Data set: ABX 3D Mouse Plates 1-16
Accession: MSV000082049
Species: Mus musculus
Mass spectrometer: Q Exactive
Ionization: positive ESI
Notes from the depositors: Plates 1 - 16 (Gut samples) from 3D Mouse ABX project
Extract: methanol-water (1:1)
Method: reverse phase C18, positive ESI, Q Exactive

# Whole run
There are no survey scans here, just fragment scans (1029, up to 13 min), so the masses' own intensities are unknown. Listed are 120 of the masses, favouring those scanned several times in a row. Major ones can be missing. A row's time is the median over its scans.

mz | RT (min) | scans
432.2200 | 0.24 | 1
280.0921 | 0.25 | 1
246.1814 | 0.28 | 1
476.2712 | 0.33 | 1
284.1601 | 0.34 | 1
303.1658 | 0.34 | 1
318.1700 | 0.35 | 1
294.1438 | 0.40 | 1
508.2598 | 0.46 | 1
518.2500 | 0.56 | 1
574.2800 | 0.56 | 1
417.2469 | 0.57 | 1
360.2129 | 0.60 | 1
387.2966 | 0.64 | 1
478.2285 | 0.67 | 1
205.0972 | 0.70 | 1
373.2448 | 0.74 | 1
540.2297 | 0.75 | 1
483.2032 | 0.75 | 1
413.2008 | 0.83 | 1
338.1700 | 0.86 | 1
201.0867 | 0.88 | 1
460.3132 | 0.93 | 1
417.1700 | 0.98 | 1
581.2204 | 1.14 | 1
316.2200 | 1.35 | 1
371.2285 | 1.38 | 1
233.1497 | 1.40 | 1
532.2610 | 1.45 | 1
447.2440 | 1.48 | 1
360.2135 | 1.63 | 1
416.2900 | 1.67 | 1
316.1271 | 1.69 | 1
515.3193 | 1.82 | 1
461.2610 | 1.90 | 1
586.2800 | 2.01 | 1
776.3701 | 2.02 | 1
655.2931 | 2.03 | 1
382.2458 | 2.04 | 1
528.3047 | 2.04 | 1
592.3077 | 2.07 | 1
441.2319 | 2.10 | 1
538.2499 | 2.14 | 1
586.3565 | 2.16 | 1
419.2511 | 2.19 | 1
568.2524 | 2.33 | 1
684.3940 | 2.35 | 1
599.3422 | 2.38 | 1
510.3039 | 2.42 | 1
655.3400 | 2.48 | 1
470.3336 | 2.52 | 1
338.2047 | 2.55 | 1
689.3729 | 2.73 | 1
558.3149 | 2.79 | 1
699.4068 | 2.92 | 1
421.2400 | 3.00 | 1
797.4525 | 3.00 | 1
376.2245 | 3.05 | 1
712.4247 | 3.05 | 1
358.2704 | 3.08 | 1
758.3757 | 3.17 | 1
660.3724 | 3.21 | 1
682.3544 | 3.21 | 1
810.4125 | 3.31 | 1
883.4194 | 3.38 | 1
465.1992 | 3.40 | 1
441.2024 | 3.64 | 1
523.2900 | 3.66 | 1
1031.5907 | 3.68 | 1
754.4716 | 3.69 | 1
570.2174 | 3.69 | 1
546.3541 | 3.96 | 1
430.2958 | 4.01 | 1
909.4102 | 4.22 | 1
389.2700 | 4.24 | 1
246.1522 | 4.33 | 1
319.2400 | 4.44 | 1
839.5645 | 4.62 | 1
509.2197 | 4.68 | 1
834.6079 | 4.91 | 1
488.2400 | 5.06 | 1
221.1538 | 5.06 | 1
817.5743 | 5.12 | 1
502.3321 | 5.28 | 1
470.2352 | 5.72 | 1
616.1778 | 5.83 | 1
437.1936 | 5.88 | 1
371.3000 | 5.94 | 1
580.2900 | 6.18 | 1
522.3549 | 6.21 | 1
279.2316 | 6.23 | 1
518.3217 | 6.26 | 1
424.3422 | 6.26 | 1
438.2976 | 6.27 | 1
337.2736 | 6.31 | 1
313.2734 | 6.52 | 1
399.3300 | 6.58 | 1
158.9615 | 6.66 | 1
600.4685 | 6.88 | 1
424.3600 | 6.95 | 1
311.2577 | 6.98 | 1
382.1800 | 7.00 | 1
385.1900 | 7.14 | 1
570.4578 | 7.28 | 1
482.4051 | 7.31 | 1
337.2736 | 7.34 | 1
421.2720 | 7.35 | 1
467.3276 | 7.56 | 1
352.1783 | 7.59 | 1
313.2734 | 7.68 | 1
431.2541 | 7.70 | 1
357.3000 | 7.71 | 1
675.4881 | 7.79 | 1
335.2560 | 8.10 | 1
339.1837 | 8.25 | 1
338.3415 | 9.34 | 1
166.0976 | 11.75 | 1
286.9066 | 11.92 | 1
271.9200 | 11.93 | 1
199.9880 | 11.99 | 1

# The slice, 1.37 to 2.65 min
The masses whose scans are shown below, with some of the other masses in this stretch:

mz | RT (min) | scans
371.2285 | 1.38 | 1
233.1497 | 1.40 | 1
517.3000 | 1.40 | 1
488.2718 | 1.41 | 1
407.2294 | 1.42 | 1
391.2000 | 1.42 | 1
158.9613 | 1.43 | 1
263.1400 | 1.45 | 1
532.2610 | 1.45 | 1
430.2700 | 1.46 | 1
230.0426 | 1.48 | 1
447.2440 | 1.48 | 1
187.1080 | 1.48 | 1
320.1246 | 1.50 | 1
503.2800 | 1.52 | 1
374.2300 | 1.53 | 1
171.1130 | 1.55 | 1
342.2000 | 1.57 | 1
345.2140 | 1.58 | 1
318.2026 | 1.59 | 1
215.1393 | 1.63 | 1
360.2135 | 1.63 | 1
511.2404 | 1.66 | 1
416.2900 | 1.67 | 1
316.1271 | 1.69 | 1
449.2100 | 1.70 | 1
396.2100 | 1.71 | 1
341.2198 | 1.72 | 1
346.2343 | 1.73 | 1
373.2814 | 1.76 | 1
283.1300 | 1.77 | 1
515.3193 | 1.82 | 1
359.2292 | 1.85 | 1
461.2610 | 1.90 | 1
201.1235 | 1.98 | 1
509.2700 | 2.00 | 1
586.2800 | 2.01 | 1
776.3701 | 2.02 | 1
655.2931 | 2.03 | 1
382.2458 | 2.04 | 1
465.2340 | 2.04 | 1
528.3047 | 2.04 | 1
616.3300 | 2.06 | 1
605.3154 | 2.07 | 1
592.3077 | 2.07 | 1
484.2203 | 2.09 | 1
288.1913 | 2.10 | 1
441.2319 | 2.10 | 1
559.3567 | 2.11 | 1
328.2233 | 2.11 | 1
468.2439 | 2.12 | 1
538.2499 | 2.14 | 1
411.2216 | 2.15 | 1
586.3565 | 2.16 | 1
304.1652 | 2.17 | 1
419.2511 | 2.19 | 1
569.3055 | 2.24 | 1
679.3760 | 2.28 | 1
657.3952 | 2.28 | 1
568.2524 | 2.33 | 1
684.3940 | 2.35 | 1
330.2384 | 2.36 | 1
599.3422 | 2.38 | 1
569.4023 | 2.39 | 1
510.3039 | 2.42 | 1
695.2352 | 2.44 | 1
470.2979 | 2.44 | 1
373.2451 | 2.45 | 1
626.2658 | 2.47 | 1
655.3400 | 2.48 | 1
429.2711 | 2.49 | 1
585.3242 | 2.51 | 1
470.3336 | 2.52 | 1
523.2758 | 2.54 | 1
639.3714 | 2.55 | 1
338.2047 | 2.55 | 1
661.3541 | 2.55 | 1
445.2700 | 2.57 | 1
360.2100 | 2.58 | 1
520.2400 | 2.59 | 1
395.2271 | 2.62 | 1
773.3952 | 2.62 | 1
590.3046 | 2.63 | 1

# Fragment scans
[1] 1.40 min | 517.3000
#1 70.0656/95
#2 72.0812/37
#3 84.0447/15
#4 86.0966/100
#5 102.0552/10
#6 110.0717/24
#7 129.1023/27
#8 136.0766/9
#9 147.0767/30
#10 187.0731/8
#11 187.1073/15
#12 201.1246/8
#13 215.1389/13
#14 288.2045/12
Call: Best ion formula, uncertain: C22H41N6O8+. This scan alone may not settle the call.
Peak formulas, by exact mass:
70.0656 = C4H8N+
72.0812 = C4H10N+
84.0447 = C4H6NO+
86.0966 = C5H12N+
102.0552 = C4H8NO2+
110.0717 = C5H8N3+
136.0766 = C8H10NO+
147.0767 = C5H11N2O3+
187.0731 = C8H7N6+
187.1073 = C8H15N2O3+
201.1246 = C9H17N2O3+
215.1389 = C10H19N2O3+

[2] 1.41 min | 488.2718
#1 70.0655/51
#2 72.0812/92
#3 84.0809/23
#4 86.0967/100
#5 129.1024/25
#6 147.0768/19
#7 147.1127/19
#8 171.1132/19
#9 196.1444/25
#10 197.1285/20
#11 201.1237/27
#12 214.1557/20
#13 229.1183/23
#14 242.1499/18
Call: Best ion formula, uncertain: C21H38N5O8+.
Peak formulas, by exact mass:
70.0655 = C4H8N+
72.0812 = C4H10N+
84.0809 = C5H10N+
86.0967 = C5H12N+
147.0768 = C5H11N2O3+
147.1127 = C6H15N2O2+
171.1132 = C8H15N2O2+
196.1444 = C10H18N3O+
197.1285 = C10H17N2O2+
201.1237 = C9H17N2O3+
214.1557 = C10H20N3O2+
229.1183 = C10H17N2O4+
242.1499 = C11H20N3O3+

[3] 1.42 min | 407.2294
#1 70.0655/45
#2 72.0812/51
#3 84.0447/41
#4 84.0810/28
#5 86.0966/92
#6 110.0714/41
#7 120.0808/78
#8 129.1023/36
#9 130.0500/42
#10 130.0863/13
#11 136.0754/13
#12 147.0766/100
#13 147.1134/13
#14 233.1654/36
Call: Tentatively Leu-Phe-Gln, CC(C)CC(N)C(=O)NC(Cc1ccccc1)C(=O)NC(CCC(N)=O)C(=O)O or a related isomer (C20H30N4O5, [M+H]+). Class: Polypeptides.
Peak formulas, by exact mass:
70.0655 = C4H8N+
72.0812 = C4H10N+
84.0447 = C4H6NO+
84.0810 = C5H10N+
86.0966 = C5H12N+
110.0714 = C5H8N3+
120.0808 = C8H10N+
130.0500 = C5H8NO3+
130.0863 = C6H12NO2+
136.0754 = C8H10NO+
147.0766 = C5H11N2O3+
147.1134 = C6H15N2O2+
233.1654 = C14H21N2O+
Candidates for C20H30N4O5 [M+H]+, with the chance of each:
Leu-Phe-Gln, CC(C)CC(N)C(=O)NC(Cc1ccccc1)C(=O)NC(CCC(N)=O)C(=O)O 0.21
Ile-Phe-Gln, CCC(C)C(N)C(=O)NC(Cc1ccccc1)C(=O)NC(CCC(N)=O)C(=O)O 0.18
none of these 0.61

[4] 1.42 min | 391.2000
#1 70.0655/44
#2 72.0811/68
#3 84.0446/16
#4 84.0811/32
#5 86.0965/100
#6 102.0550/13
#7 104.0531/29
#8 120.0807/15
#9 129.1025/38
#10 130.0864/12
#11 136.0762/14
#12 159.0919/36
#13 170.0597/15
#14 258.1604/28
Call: Tentatively Gln-Leu-Met, CSCCC(NC(=O)C(CC(C)C)NC(=O)C(N)CCC(N)=O)C(=O)O or a related isomer (C16H30N4O5S, [M+H]+). This scan alone may not settle the call.
Peak formulas, by exact mass:
70.0655 = C4H8N+
72.0811 = C4H10N+
84.0446 = C4H6NO+
84.0811 = C5H10N+
86.0965 = C5H12N+
102.0550 = C4H8NO2+
104.0531 = C4H10NS+
120.0807 = C8H10N+
130.0864 = C6H12NO2+
136.0762 = C8H10NO+
159.0919 = C10H11N2+
258.1604 = C15H20N3O+
Candidates for C16H30N4O5S [M+H]+, with the chance of each:
Gln-Leu-Met, CSCCC(NC(=O)C(CC(C)C)NC(=O)C(N)CCC(N)=O)C(=O)O 0.15
Gln-Ile-Met, CCC(C)C(NC(=O)C(N)CCC(N)=O)C(=O)NC(CCSC)C(=O)O 0.11
none of these 0.74

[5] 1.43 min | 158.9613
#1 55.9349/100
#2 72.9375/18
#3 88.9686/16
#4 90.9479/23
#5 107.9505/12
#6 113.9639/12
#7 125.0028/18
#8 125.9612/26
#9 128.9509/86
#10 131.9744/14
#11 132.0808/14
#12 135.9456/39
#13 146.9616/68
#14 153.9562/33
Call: Likely salt cluster ion.

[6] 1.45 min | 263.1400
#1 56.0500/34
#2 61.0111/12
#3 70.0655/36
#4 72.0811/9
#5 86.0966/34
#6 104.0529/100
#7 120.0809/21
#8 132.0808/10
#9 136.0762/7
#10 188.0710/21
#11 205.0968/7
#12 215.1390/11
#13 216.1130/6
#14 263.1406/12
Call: Best ion formula, uncertain: C14H19N2O3+. This scan alone may not settle the call.
Peak formulas, by exact mass:
56.0500 = C3H6N+
70.0655 = C4H8N+
72.0811 = C4H10N+
86.0966 = C5H12N+
120.0809 = C8H10N+
132.0808 = C9H10N+
136.0762 = C8H10NO+
188.0710 = C11H10NO2+ (loss of C3H9NO)
205.0968 = C11H13N2O2+ (loss of C3H6O)
263.1406 = C14H19N2O3+ precursor
Candidates for C14H18N2O3 [M+H]+, with the chance of each:
Prolylyphenylalanine, O=C(O)C(Cc1ccccc1)NC(=O)C1CCCN1 0.16
none of these 0.84

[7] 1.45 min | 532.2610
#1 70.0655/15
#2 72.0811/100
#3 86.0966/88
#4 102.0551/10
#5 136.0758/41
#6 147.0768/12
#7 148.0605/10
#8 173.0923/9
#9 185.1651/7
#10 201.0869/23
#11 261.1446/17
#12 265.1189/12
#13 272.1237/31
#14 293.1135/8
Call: Fragments with one fitting formula: 173.0923 C7H13N2O3+, 147.0768 C5H11N2O3+, 136.0758 C8H10NO+, 102.0551 C4H8NO2+, 86.0966 C5H12N+, 72.0811 C4H10N+, 70.0655 C4H8N+. Commonly read as 136.0758 (tyrosine immonium), 86.0966 (leucine or isoleucine immonium), though other structures fit. Candidate ion formulas, none certain: C22H38N5O10+ 0.10.

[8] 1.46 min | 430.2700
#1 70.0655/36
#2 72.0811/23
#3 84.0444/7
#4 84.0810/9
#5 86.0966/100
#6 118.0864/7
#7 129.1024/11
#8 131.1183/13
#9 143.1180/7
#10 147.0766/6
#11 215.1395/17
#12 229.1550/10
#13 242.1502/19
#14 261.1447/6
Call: Candidate ion formulas, none certain: C24H36N3O4+ 0.58. Top candidate: [M+H]+ of C24H35N3O4. If C24H36N3O4+: fragment formulas: 242.1502 C11H20N3O3+, 229.1550 C11H21N2O3+, 215.1395 C10H19N2O3+, 147.0766 C5H11N2O3+, 143.1180 C7H15N2O+, 131.1183 C6H15N2O+, 118.0864 C5H12NO2+, 86.0966 C5H12N+, 84.0810 C5H10N+, 84.0444 C4H6NO+, 72.0811 C4H10N+, 70.0655 C4H8N+.

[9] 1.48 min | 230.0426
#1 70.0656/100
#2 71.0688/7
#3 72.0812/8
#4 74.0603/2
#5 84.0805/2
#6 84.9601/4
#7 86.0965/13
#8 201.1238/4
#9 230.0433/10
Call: Probably not a sample metabolite as such: iron adduct ion, FeC9H18OS+. This scan alone may not settle the call.

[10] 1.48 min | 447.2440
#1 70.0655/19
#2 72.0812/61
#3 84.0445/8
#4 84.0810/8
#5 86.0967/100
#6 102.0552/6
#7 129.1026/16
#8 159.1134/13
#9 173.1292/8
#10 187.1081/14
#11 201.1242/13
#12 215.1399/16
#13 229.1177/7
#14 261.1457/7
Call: Likely formula C19H34N4O8 ([M+H]+, ion C19H35N4O8+). This scan alone may not settle the call.
Peak formulas, by exact mass:
70.0655 = C4H8N+
72.0812 = C4H10N+
84.0445 = C4H6NO+
84.0810 = C5H10N+
86.0967 = C5H12N+
102.0552 = C4H8NO2+
159.1134 = C7H15N2O2+
173.1292 = C8H17N2O2+
187.1081 = C8H15N2O3+
201.1242 = C9H17N2O3+
215.1399 = C10H19N2O3+
229.1177 = C10H17N2O4+
261.1457 = C11H21N2O5+
Candidates for C19H34N4O8 [M+H]+, with the chance of each:
CCC(C)C(N)C(=O)NC(C(=O)NC(C(=O)NC(CC(=O)O)C(=O)O)C(C)C)C(C)O (in silico) 0.11
none of these 0.89

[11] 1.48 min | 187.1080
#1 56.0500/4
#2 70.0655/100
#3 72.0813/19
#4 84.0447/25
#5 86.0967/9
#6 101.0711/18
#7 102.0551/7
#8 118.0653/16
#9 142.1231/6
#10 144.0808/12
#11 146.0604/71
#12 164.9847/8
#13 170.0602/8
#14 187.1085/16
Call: Tentatively H-pro-ala-oh, CC(NC(=O)C1CCCN1)C(=O)O or a related isomer (C8H14N2O3, [M+H]+).
Peak formulas, by exact mass:
70.0655 = C4H8N+
72.0813 = C4H10N+
84.0447 = C4H6NO+
86.0967 = C5H12N+
101.0711 = C4H9N2O+ (loss of C4H6O2)
102.0551 = C4H8NO2+ (loss of C4H7NO)
187.1085 = C8H15N2O3+ precursor

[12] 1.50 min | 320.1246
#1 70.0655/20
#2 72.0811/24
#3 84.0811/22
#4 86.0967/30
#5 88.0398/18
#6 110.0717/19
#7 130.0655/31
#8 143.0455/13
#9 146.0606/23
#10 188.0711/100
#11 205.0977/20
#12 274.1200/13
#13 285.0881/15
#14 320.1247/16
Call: [M+H]+ of C15H17N3O5; probably aspartyltryptophan, NC(CC(=O)O)C(=O)NC(Cc1c[nH]c2ccccc12)C(=O)O or a near isomer. Class: Carboxylic acids and derivatives.
Peak formulas, by exact mass:
70.0655 = C4H8N+
72.0811 = C4H10N+
84.0811 = C5H10N+
86.0967 = C5H12N+
88.0398 = C3H6NO2+
110.0717 = C5H8N3+
130.0655 = C9H8N+
143.0455 = C5H7N2O3+
146.0606 = C9H8NO+
188.0711 = C11H10NO2+
205.0977 = C11H13N2O2+
274.1200 = C14H16N3O3+ (loss of CH2O2)
285.0881 = C15H13N2O4+ (loss of H2O + NH3)
320.1247 = C15H18N3O5+ precursor

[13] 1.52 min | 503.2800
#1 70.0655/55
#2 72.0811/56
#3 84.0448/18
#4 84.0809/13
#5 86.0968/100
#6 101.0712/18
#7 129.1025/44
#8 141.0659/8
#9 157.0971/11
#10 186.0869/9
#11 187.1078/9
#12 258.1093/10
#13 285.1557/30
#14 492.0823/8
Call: Fragments with one fitting formula: 141.0659 C6H9N2O2+, 101.0712 C4H9N2O+, 86.0968 C5H12N+, 84.0809 C5H10N+, 84.0448 C4H6NO+, 72.0811 C4H10N+, 70.0655 C4H8N+. Commonly read as 86.0968 (leucine or isoleucine immonium), 84.0448 (glutamate or glutamine fragment), 70.0655 (proline immonium), though other structures fit.

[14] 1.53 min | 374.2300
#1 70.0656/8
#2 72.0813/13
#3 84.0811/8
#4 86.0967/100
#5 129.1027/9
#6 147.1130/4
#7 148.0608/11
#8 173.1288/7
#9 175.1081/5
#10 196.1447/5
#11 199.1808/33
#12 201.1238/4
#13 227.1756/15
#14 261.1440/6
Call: Tentatively Ile-Ile-Glu, CCC(C)C(N)C(=O)NC(C(=O)NC(CCC(=O)O)C(=O)O)C(C)CC or a related isomer (C17H31N3O6, [M+H]+).
Peak formulas, by exact mass:
70.0656 = C4H8N+
72.0813 = C4H10N+
84.0811 = C5H10N+
86.0967 = C5H12N+
148.0608 = C5H10NO4+
173.1288 = C8H17N2O2+
175.1081 = C7H15N2O3+
196.1447 = C10H18N3O+
199.1808 = C11H23N2O+
201.1238 = C9H17N2O3+
227.1756 = C12H23N2O2+
261.1440 = C11H21N2O5+
Candidates for C17H31N3O6 [M+H]+, with the chance of each:
Ile-Ile-Glu, CCC(C)C(N)C(=O)NC(C(=O)NC(CCC(=O)O)C(=O)O)C(C)CC 0.16
Leu-Leu-Glu, CC(C)CC(N)C(=O)NC(CC(C)C)C(=O)NC(CCC(=O)O)C(=O)O 0.10
Ile-Leu-Glu, CCC(C)C(N)C(=O)NC(CC(C)C)C(=O)NC(CCC(=O)O)C(=O)O 0.07
Leu-Ile-Glu, CCC(C)C(NC(=O)C(N)CC(C)C)C(=O)NC(CCC(=O)O)C(=O)O 0.05
none of these 0.62

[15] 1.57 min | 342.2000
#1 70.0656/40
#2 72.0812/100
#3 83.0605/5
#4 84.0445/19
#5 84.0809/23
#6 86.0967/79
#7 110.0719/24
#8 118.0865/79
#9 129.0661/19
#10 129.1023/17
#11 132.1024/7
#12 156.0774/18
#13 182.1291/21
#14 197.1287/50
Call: Best ion formula, uncertain: C14H29N3NaO5+. Another ion of the same compound would help confirm this.
Peak formulas, by exact mass:
70.0656 = C4H8N+
72.0812 = C4H10N+
83.0605 = C4H7N2+
84.0445 = C4H6NO+
84.0809 = C5H10N+
86.0967 = C5H12N+
110.0719 = C5H8N3+
118.0865 = C5H12NO2+
129.0661 = C5H9N2O2+
132.1024 = C6H14NO2+
156.0774 = C6H10N3O2+
182.1291 = C9H16N3O+
197.1287 = C10H17N2O2+

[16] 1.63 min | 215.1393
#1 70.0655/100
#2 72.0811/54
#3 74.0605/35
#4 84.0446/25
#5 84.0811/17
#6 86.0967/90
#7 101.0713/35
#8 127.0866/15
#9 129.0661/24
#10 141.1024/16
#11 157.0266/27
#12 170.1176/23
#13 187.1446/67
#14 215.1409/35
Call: Likely formula C10H18N2O3 ([M+H]+, ion C10H19N2O3+).
Peak formulas, by exact mass:
70.0655 = C4H8N+
72.0811 = C4H10N+
74.0605 = C3H8NO+
84.0446 = C4H6NO+
84.0811 = C5H10N+
86.0967 = C5H12N+
101.0713 = C4H9N2O+
127.0866 = C6H11N2O+ (loss of C4H8O2)
129.0661 = C5H9N2O2+ (loss of C5H10O)
141.1024 = C7H13N2O+ (loss of C3H6O2)
170.1176 = C9H16NO2+ (loss of CH3NO)
187.1446 = C9H19N2O2+ (loss of CO)
215.1409 = C10H19N2O3+ precursor
Candidates for C10H18N2O3 [M+H]+, with the chance of each:
CC(C)CC1NC(=O)C(C(C)O)NC1=O 0.12
3-butan-2-yl-6-(1-hydroxyethyl)piperazine-2,5-dione, CCC(C)C1NC(=O)C(C(C)O)NC1=O (in silico) 0.05
none of these 0.83

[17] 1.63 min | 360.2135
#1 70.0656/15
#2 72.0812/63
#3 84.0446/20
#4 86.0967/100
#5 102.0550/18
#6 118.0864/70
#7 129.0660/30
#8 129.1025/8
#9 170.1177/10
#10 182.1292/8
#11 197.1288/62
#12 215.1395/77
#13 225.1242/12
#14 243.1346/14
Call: Tentatively Glu-Ile-Val, CCC(C)C(NC(=O)C(N)CCC(=O)O)C(=O)NC(C(=O)O)C(C)C or a related isomer (C16H29N3O6, [M+H]+).
Peak formulas, by exact mass:
70.0656 = C4H8N+
72.0812 = C4H10N+
84.0446 = C4H6NO+
86.0967 = C5H12N+
102.0550 = C4H8NO2+
118.0864 = C5H12NO2+
129.0660 = C5H9N2O2+
170.1177 = C9H16NO2+
182.1292 = C9H16N3O+
197.1288 = C10H17N2O2+
215.1395 = C10H19N2O3+
225.1242 = C11H17N2O3+
243.1346 = C11H19N2O4+
Candidates for C16H29N3O6 [M+H]+, with the chance of each:
Glu-Ile-Val, CCC(C)C(NC(=O)C(N)CCC(=O)O)C(=O)NC(C(=O)O)C(C)C 0.34
Glu-Leu-Val, CC(C)CC(NC(=O)C(N)CCC(=O)O)C(=O)NC(C(=O)O)C(C)C 0.09
none of these 0.57

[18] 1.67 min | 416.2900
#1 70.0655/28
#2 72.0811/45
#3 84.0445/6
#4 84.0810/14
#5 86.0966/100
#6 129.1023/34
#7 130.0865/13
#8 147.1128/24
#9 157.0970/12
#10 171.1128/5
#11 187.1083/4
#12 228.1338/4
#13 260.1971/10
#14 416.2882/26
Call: Fragments with one fitting formula: 147.1128 C6H15N2O2+, 130.0865 C6H12NO2+, 86.0966 C5H12N+, 84.0810 C5H10N+, 84.0445 C4H6NO+, 72.0811 C4H10N+, 70.0655 C4H8N+. Commonly read as 86.0966 (leucine or isoleucine immonium), 70.0655 (proline immonium), though other structures fit. Candidate ion formulas, none certain: C24H38N3O3+ 0.23.

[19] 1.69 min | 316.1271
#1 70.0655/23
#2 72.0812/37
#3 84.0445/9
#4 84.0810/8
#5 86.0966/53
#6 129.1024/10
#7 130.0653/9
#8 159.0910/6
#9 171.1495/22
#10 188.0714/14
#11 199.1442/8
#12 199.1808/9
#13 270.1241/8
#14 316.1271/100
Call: Fragments with one fitting formula: 130.0653 C9H8N+, 86.0966 C5H12N+, 84.0810 C5H10N+, 84.0445 C4H6NO+, 72.0812 C4H10N+, 70.0655 C4H8N+. Commonly read as 130.0653 (indole methylene), 86.0966 (leucine or isoleucine immonium), 84.0810 (lysine or pipecolate immonium), though other structures fit.

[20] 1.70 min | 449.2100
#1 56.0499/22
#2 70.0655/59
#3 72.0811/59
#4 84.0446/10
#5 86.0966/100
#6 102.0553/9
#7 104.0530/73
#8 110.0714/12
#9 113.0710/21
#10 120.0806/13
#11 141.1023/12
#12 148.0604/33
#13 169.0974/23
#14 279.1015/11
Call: Candidate ion formulas, none certain: C23H33N2O5S+ 0.56. Top candidate: [M+H]+ of C23H32N2O5S. If C23H33N2O5S+: assigned ions: 279.1015 C10H19N2O5S+, 169.0974 C8H13N2O2+, 148.0604 C5H10NO4+, 141.1023 C7H13N2O+, 120.0806 C8H10N+, 113.0710 C5H9N2O+, 104.0530 C4H10NS+, 102.0553 C4H8NO2+, 86.0966 C5H12N+, 84.0446 C4H6NO+, 72.0811 C4H10N+, 70.0655 C4H8N+, 56.0499 C3H6N+.

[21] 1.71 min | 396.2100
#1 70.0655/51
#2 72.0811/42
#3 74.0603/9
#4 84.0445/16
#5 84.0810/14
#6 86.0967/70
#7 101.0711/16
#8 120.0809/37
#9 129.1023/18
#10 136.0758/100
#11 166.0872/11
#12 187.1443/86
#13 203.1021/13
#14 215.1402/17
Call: Best ion formula, uncertain: C17H31N3NaO6+. Another ion of the same compound would help confirm this.
Peak formulas, by exact mass:
70.0655 = C4H8N+
72.0811 = C4H10N+
74.0603 = C3H8NO+
84.0445 = C4H6NO+
84.0810 = C5H10N+
86.0967 = C5H12N+
101.0711 = C4H9N2O+
120.0809 = C8H10N+
136.0758 = C8H10NO+
166.0872 = C9H12NO2+
187.1443 = C9H19N2O2+
203.1021 = C8H15N2O4+

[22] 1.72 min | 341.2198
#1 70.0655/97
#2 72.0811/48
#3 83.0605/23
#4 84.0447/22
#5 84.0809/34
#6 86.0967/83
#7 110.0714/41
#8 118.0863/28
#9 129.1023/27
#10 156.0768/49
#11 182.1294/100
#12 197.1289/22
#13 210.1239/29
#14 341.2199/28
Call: Best ion formula, uncertain: C16H29N4O4+. Another ion of the same compound would help confirm this.
Peak formulas, by exact mass:
70.0655 = C4H8N+
72.0811 = C4H10N+
83.0605 = C4H7N2+
84.0447 = C4H6NO+
84.0809 = C5H10N+
86.0967 = C5H12N+
110.0714 = C5H8N3+
118.0863 = C5H12NO2+
156.0768 = C6H10N3O2+
182.1294 = C9H16N3O+
197.1289 = C10H17N2O2+
210.1239 = C10H16N3O2+
341.2199 = C16H29N4O4+ precursor

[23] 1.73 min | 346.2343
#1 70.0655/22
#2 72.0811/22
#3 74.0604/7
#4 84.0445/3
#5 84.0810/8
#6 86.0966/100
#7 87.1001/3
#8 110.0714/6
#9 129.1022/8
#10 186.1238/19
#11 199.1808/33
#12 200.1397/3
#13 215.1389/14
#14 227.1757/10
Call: Tentatively Leu-Leu-Thr, CC(C)CC(N)C(=O)NC(CC(C)C)C(=O)NC(C(=O)O)C(C)O or a related isomer (C16H31N3O5, [M+H]+).
Peak formulas, by exact mass:
70.0655 = C4H8N+
72.0811 = C4H10N+
74.0604 = C3H8NO+
84.0810 = C5H10N+
86.0966 = C5H12N+
110.0714 = C5H8N3+
186.1238 = C8H16N3O2+
199.1808 = C11H23N2O+
215.1389 = C10H19N2O3+
227.1757 = C12H23N2O2+

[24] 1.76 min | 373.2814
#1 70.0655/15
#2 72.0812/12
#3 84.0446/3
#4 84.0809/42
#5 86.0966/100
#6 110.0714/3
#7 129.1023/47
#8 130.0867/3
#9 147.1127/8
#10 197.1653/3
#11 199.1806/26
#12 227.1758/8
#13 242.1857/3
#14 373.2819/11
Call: Likely formula C18H36N4O4 ([M+H]+, ion C18H37N4O4+).
Peak formulas, by exact mass:
70.0655 = C4H8N+
72.0812 = C4H10N+
84.0809 = C5H10N+
86.0966 = C5H12N+
147.1127 = C6H15N2O2+
199.1806 = C11H23N2O+
227.1758 = C12H23N2O2+
373.2819 = C18H37N4O4+ precursor
Candidates for C18H36N4O4 [M+H]+, with the chance of each:
Lys-Leu-Leu, CC(C)CC(NC(=O)C(CC(C)C)NC(=O)C(N)CCCCN)C(=O)O 0.08
Lys-Leu-Ile, CCC(C)C(NC(=O)C(CC(C)C)NC(=O)C(N)CCCCN)C(=O)O 0.04
Lys-Ile-Leu, CCC(C)C(NC(=O)C(N)CCCCN)C(=O)NC(CC(C)C)C(=O)O 0.04
Lys-Ile-Ile, CCC(C)C(NC(=O)C(NC(=O)C(N)CCCCN)C(C)CC)C(=O)O 0.04
none of these 0.80

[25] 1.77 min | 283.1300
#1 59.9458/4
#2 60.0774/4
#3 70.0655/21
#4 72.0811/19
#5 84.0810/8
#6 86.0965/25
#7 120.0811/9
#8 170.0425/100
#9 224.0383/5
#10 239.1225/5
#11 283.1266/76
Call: Fragments with one fitting formula: 120.0811 C8H10N+, 86.0965 C5H12N+, 84.0810 C5H10N+, 72.0811 C4H10N+, 70.0655 C4H8N+. Commonly read as 86.0965 (leucine or isoleucine immonium), 70.0655 (proline immonium), though other structures fit.

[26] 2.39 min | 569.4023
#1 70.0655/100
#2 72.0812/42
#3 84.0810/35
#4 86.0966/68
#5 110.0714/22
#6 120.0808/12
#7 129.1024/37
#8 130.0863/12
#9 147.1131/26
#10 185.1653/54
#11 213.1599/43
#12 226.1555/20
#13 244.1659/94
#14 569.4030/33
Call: Likely formula C28H52N6O6 ([M+H]+, ion C28H53N6O6+).
Peak formulas, by exact mass:
70.0655 = C4H8N+
72.0812 = C4H10N+
84.0810 = C5H10N+
86.0966 = C5H12N+
110.0714 = C5H8N3+
120.0808 = C8H10N+
130.0863 = C6H12NO2+
147.1131 = C6H15N2O2+
185.1653 = C10H21N2O+
213.1599 = C11H21N2O2+
226.1555 = C11H20N3O2+
244.1659 = C11H22N3O3+
569.4030 = C28H53N6O6+ precursor

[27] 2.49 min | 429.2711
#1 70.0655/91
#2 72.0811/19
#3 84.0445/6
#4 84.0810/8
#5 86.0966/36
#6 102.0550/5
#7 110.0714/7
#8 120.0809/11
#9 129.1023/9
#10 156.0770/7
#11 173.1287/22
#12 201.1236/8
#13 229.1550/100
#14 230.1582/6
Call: Likely formula C20H36N4O6 ([M+H]+, ion C20H37N4O6+).
Peak formulas, by exact mass:
70.0655 = C4H8N+
72.0811 = C4H10N+
84.0445 = C4H6NO+
84.0810 = C5H10N+
86.0966 = C5H12N+
102.0550 = C4H8NO2+
110.0714 = C5H8N3+
120.0809 = C8H10N+
156.0770 = C6H10N3O2+
173.1287 = C8H17N2O2+
201.1236 = C9H17N2O3+
229.1550 = C11H21N2O3+
Candidates for C20H36N4O6 [M+H]+, with the chance of each:
CCC(C)C(NC(=O)C1CCCN1C(=O)C(NC(=O)C(N)C(C)O)C(C)C)C(=O)O (in silico) 0.09
CC(C)CC(NC(=O)C1CCCN1C(=O)C(NC(=O)C(N)C(C)O)C(C)C)C(=O)O (in silico) 0.03
none of these 0.88

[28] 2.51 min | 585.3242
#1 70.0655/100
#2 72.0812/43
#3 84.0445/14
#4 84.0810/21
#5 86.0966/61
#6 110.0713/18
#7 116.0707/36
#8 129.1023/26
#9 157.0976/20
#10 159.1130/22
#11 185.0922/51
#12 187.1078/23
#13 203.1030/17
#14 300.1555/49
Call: Composition C26H45N6O9+; not identified further.
Peak formulas, by exact mass:
70.0655 = C4H8N+
72.0812 = C4H10N+
84.0445 = C4H6NO+
84.0810 = C5H10N+
86.0966 = C5H12N+
110.0713 = C5H8N3+
116.0707 = C5H10NO2+
157.0976 = C7H13N2O2+
159.1130 = C7H15N2O2+
185.0922 = C8H13N2O3+
187.1078 = C8H15N2O3+
203.1030 = C8H15N2O4+
300.1555 = C13H22N3O5+

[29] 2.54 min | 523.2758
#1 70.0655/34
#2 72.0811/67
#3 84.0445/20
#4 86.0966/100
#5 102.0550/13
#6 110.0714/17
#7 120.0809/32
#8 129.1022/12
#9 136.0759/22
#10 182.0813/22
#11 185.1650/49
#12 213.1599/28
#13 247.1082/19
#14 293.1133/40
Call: Likely formula C25H38N4O8 ([M+H]+, ion C25H39N4O8+).
Peak formulas, by exact mass:
70.0655 = C4H8N+
72.0811 = C4H10N+
84.0445 = C4H6NO+
86.0966 = C5H12N+
102.0550 = C4H8NO2+
110.0714 = C5H8N3+
120.0809 = C8H10N+
136.0759 = C8H10NO+
182.0813 = C9H12NO3+
185.1650 = C10H21N2O+
213.1599 = C11H21N2O2+
247.1082 = C13H15N2O3+
293.1133 = C14H17N2O5+
Candidates for C25H38N4O8 [M+H]+, with the chance of each:
CC(C)CC(NC(=O)C(N)C(C)C)C(=O)NC(CCC(=O)O)C(=O)NC(Cc1ccc(O)cc1)C(=O)O (in silico) 0.15
none of these 0.85

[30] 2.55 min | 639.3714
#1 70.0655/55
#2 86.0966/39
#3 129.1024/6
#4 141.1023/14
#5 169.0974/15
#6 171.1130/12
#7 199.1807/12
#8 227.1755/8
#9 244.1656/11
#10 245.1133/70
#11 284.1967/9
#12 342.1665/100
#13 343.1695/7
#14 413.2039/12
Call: Likely formula C30H50N6O9 ([M+H]+, ion C30H51N6O9+).
Peak formulas, by exact mass:
70.0655 = C4H8N+
86.0966 = C5H12N+
141.1023 = C7H13N2O+
169.0974 = C8H13N2O2+
171.1130 = C8H15N2O2+
199.1807 = C11H23N2O+
227.1755 = C12H23N2O2+
244.1656 = C11H22N3O3+
245.1133 = C10H17N2O5+
284.1967 = C14H26N3O3+
342.1665 = C15H24N3O6+
413.2039 = C18H29N4O7+
Candidates for C30H50N6O9 [M+H]+, with the chance of each:
CCC(C)C(N)C(=O)NC(C(=O)NC(C)C(=O)N1CCCC1C(=O)N1CCCC1C(=O)NC(CCC(=O)O)C(=O)O)C(C)CC (in silico) 0.08
CCC(C)C(N)C(=O)NC(CC(C)C)C(=O)NC(C)C(=O)N1CCCC1C(=O)N1CCCC1C(=O)NC(CCC(=O)O)C(=O)O (in silico) 0.03
none of these 0.89

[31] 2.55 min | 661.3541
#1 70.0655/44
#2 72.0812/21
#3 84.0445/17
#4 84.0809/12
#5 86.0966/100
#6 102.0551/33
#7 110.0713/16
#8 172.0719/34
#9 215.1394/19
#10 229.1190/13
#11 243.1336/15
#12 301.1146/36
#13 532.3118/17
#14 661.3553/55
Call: Comes out with scan 30, and together they fit one molecule, C30H50N6O9, as [M+H]+ there and [M+Na]+ here. So this ion is probably C30H50N6NaO9+.
Peak formulas, by exact mass:
70.0655 = C4H8N+
72.0812 = C4H10N+
84.0445 = C4H6NO+
84.0809 = C5H10N+
86.0966 = C5H12N+
102.0551 = C4H8NO2+
110.0713 = C5H8N3+
172.0719 = C6H10N3O3+
215.1394 = C10H19N2O3+
301.1146 = C11H17N4O6+
532.3118 = C25H43N5NaO6+
661.3553 = C30H50N6NaO9+ precursor

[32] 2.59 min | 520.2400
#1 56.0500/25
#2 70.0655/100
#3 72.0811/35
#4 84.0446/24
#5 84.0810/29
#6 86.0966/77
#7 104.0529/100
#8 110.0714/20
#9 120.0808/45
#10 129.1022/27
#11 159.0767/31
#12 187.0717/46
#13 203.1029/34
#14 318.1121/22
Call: Best ion formula, uncertain: C24H34N5O8+. Another ion of the same compound would help confirm this.
Peak formulas, by exact mass:
56.0500 = C3H6N+
70.0655 = C4H8N+
72.0811 = C4H10N+
84.0446 = C4H6NO+
84.0810 = C5H10N+
86.0966 = C5H12N+
110.0714 = C5H8N3+
120.0808 = C8H10N+
159.0767 = C6H11N2O3+
187.0717 = C7H11N2O4+
203.1029 = C8H15N2O4+

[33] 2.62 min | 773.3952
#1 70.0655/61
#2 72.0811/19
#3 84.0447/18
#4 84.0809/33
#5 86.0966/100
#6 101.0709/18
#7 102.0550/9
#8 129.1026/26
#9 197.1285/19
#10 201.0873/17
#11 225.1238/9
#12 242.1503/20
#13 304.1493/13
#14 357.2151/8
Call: Fragments with one fitting formula: 102.0550 C4H8NO2+, 101.0709 C4H9N2O+, 86.0966 C5H12N+, 84.0809 C5H10N+, 84.0447 C4H6NO+, 72.0811 C4H10N+, 70.0655 C4H8N+. Commonly read as 86.0966 (leucine or isoleucine immonium), 84.0809 (lysine or pipecolate immonium), 84.0447 (glutamate or glutamine fragment), though other structures fit.

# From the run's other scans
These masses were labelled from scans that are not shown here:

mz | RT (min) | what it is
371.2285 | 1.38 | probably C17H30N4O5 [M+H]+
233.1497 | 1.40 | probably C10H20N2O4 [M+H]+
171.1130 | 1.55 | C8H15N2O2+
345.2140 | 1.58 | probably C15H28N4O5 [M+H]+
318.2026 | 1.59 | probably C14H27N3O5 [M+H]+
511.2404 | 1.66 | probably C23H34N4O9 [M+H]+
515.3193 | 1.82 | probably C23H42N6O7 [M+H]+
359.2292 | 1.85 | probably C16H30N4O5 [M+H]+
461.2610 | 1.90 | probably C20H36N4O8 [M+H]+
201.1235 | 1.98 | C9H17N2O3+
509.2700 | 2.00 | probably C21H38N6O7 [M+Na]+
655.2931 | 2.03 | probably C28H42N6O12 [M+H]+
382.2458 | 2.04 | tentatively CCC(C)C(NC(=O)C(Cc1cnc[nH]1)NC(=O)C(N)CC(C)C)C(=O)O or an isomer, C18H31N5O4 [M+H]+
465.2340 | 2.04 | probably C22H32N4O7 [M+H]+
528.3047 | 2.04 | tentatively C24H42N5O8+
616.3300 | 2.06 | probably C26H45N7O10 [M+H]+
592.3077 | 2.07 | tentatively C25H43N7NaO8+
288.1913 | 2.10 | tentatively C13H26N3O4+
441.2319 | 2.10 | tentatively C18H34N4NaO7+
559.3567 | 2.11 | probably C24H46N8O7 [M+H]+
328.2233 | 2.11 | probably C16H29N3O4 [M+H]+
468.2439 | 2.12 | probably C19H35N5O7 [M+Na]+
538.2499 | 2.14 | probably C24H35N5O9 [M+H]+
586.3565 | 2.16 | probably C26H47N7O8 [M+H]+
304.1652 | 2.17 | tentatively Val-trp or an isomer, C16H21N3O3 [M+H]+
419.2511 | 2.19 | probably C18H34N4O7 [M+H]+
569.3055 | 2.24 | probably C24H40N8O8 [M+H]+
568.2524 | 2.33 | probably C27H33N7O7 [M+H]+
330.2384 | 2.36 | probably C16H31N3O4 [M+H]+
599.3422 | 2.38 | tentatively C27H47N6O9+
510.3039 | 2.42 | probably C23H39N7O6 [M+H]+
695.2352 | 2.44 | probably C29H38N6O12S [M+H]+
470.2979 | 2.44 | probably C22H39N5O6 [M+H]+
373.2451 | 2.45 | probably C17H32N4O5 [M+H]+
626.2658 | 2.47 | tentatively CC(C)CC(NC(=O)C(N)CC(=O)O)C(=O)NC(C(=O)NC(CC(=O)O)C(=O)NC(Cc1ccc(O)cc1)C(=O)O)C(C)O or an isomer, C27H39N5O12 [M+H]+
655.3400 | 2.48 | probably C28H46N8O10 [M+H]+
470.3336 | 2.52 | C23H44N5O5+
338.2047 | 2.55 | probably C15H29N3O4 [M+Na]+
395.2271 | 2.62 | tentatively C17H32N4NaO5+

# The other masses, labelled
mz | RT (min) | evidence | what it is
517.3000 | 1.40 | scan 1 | tentatively C22H41N6O8+
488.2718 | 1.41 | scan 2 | tentatively C21H38N5O8+
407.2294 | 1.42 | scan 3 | tentatively Leu-Phe-Gln or an isomer, C20H30N4O5 [M+H]+
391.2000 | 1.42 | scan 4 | tentatively Gln-Leu-Met or an isomer, C16H30N4O5S [M+H]+
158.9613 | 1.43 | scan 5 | probably a salt cluster ion
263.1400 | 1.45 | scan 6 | tentatively C14H19N2O3+
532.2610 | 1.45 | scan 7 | unlabelled
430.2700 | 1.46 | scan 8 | unlabelled
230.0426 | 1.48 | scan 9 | probably an iron adduct ion
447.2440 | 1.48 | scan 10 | probably C19H34N4O8 [M+H]+
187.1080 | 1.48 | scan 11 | tentatively H-pro-ala-oh or an isomer, C8H14N2O3 [M+H]+
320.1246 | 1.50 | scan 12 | likely aspartyltryptophan or an isomer, C15H17N3O5 [M+H]+
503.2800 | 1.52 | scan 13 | unlabelled
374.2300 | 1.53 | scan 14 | tentatively Ile-Ile-Glu or an isomer, C17H31N3O6 [M+H]+
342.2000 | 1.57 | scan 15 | tentatively C14H29N3NaO5+
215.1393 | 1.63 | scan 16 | probably C10H18N2O3 [M+H]+
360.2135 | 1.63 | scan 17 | tentatively Glu-Ile-Val or an isomer, C16H29N3O6 [M+H]+
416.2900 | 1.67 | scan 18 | unlabelled
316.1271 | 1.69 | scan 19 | unlabelled
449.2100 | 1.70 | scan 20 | unlabelled
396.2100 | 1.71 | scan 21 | tentatively C17H31N3NaO6+
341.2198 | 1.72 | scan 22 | tentatively C16H29N4O4+
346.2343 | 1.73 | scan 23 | tentatively Leu-Leu-Thr or an isomer, C16H31N3O5 [M+H]+
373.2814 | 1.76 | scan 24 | probably C18H36N4O4 [M+H]+
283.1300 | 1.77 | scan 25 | unlabelled
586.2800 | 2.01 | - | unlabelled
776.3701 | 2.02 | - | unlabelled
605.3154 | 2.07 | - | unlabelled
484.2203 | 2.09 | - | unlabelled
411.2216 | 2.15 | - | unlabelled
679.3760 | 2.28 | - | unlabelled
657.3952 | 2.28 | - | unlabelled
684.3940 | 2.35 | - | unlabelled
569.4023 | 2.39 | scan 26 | probably C28H52N6O6 [M+H]+
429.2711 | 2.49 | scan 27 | probably C20H36N4O6 [M+H]+
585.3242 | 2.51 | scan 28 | C26H45N6O9+
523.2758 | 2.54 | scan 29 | probably C25H38N4O8 [M+H]+
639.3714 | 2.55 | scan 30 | probably C30H50N6O9 [M+H]+
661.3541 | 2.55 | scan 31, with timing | probably [M+Na]+ of the molecule that gives 639.3714 (C30H50N6O9)
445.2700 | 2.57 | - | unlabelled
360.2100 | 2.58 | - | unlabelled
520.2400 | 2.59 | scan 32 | tentatively C24H34N5O8+
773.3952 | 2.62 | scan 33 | unlabelled
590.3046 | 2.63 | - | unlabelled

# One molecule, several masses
- At 2.55 min, 2 masses probably come from one molecule, C30H50N6O9: 639.3714 [M+H]+ and 661.3541 [M+Na]+.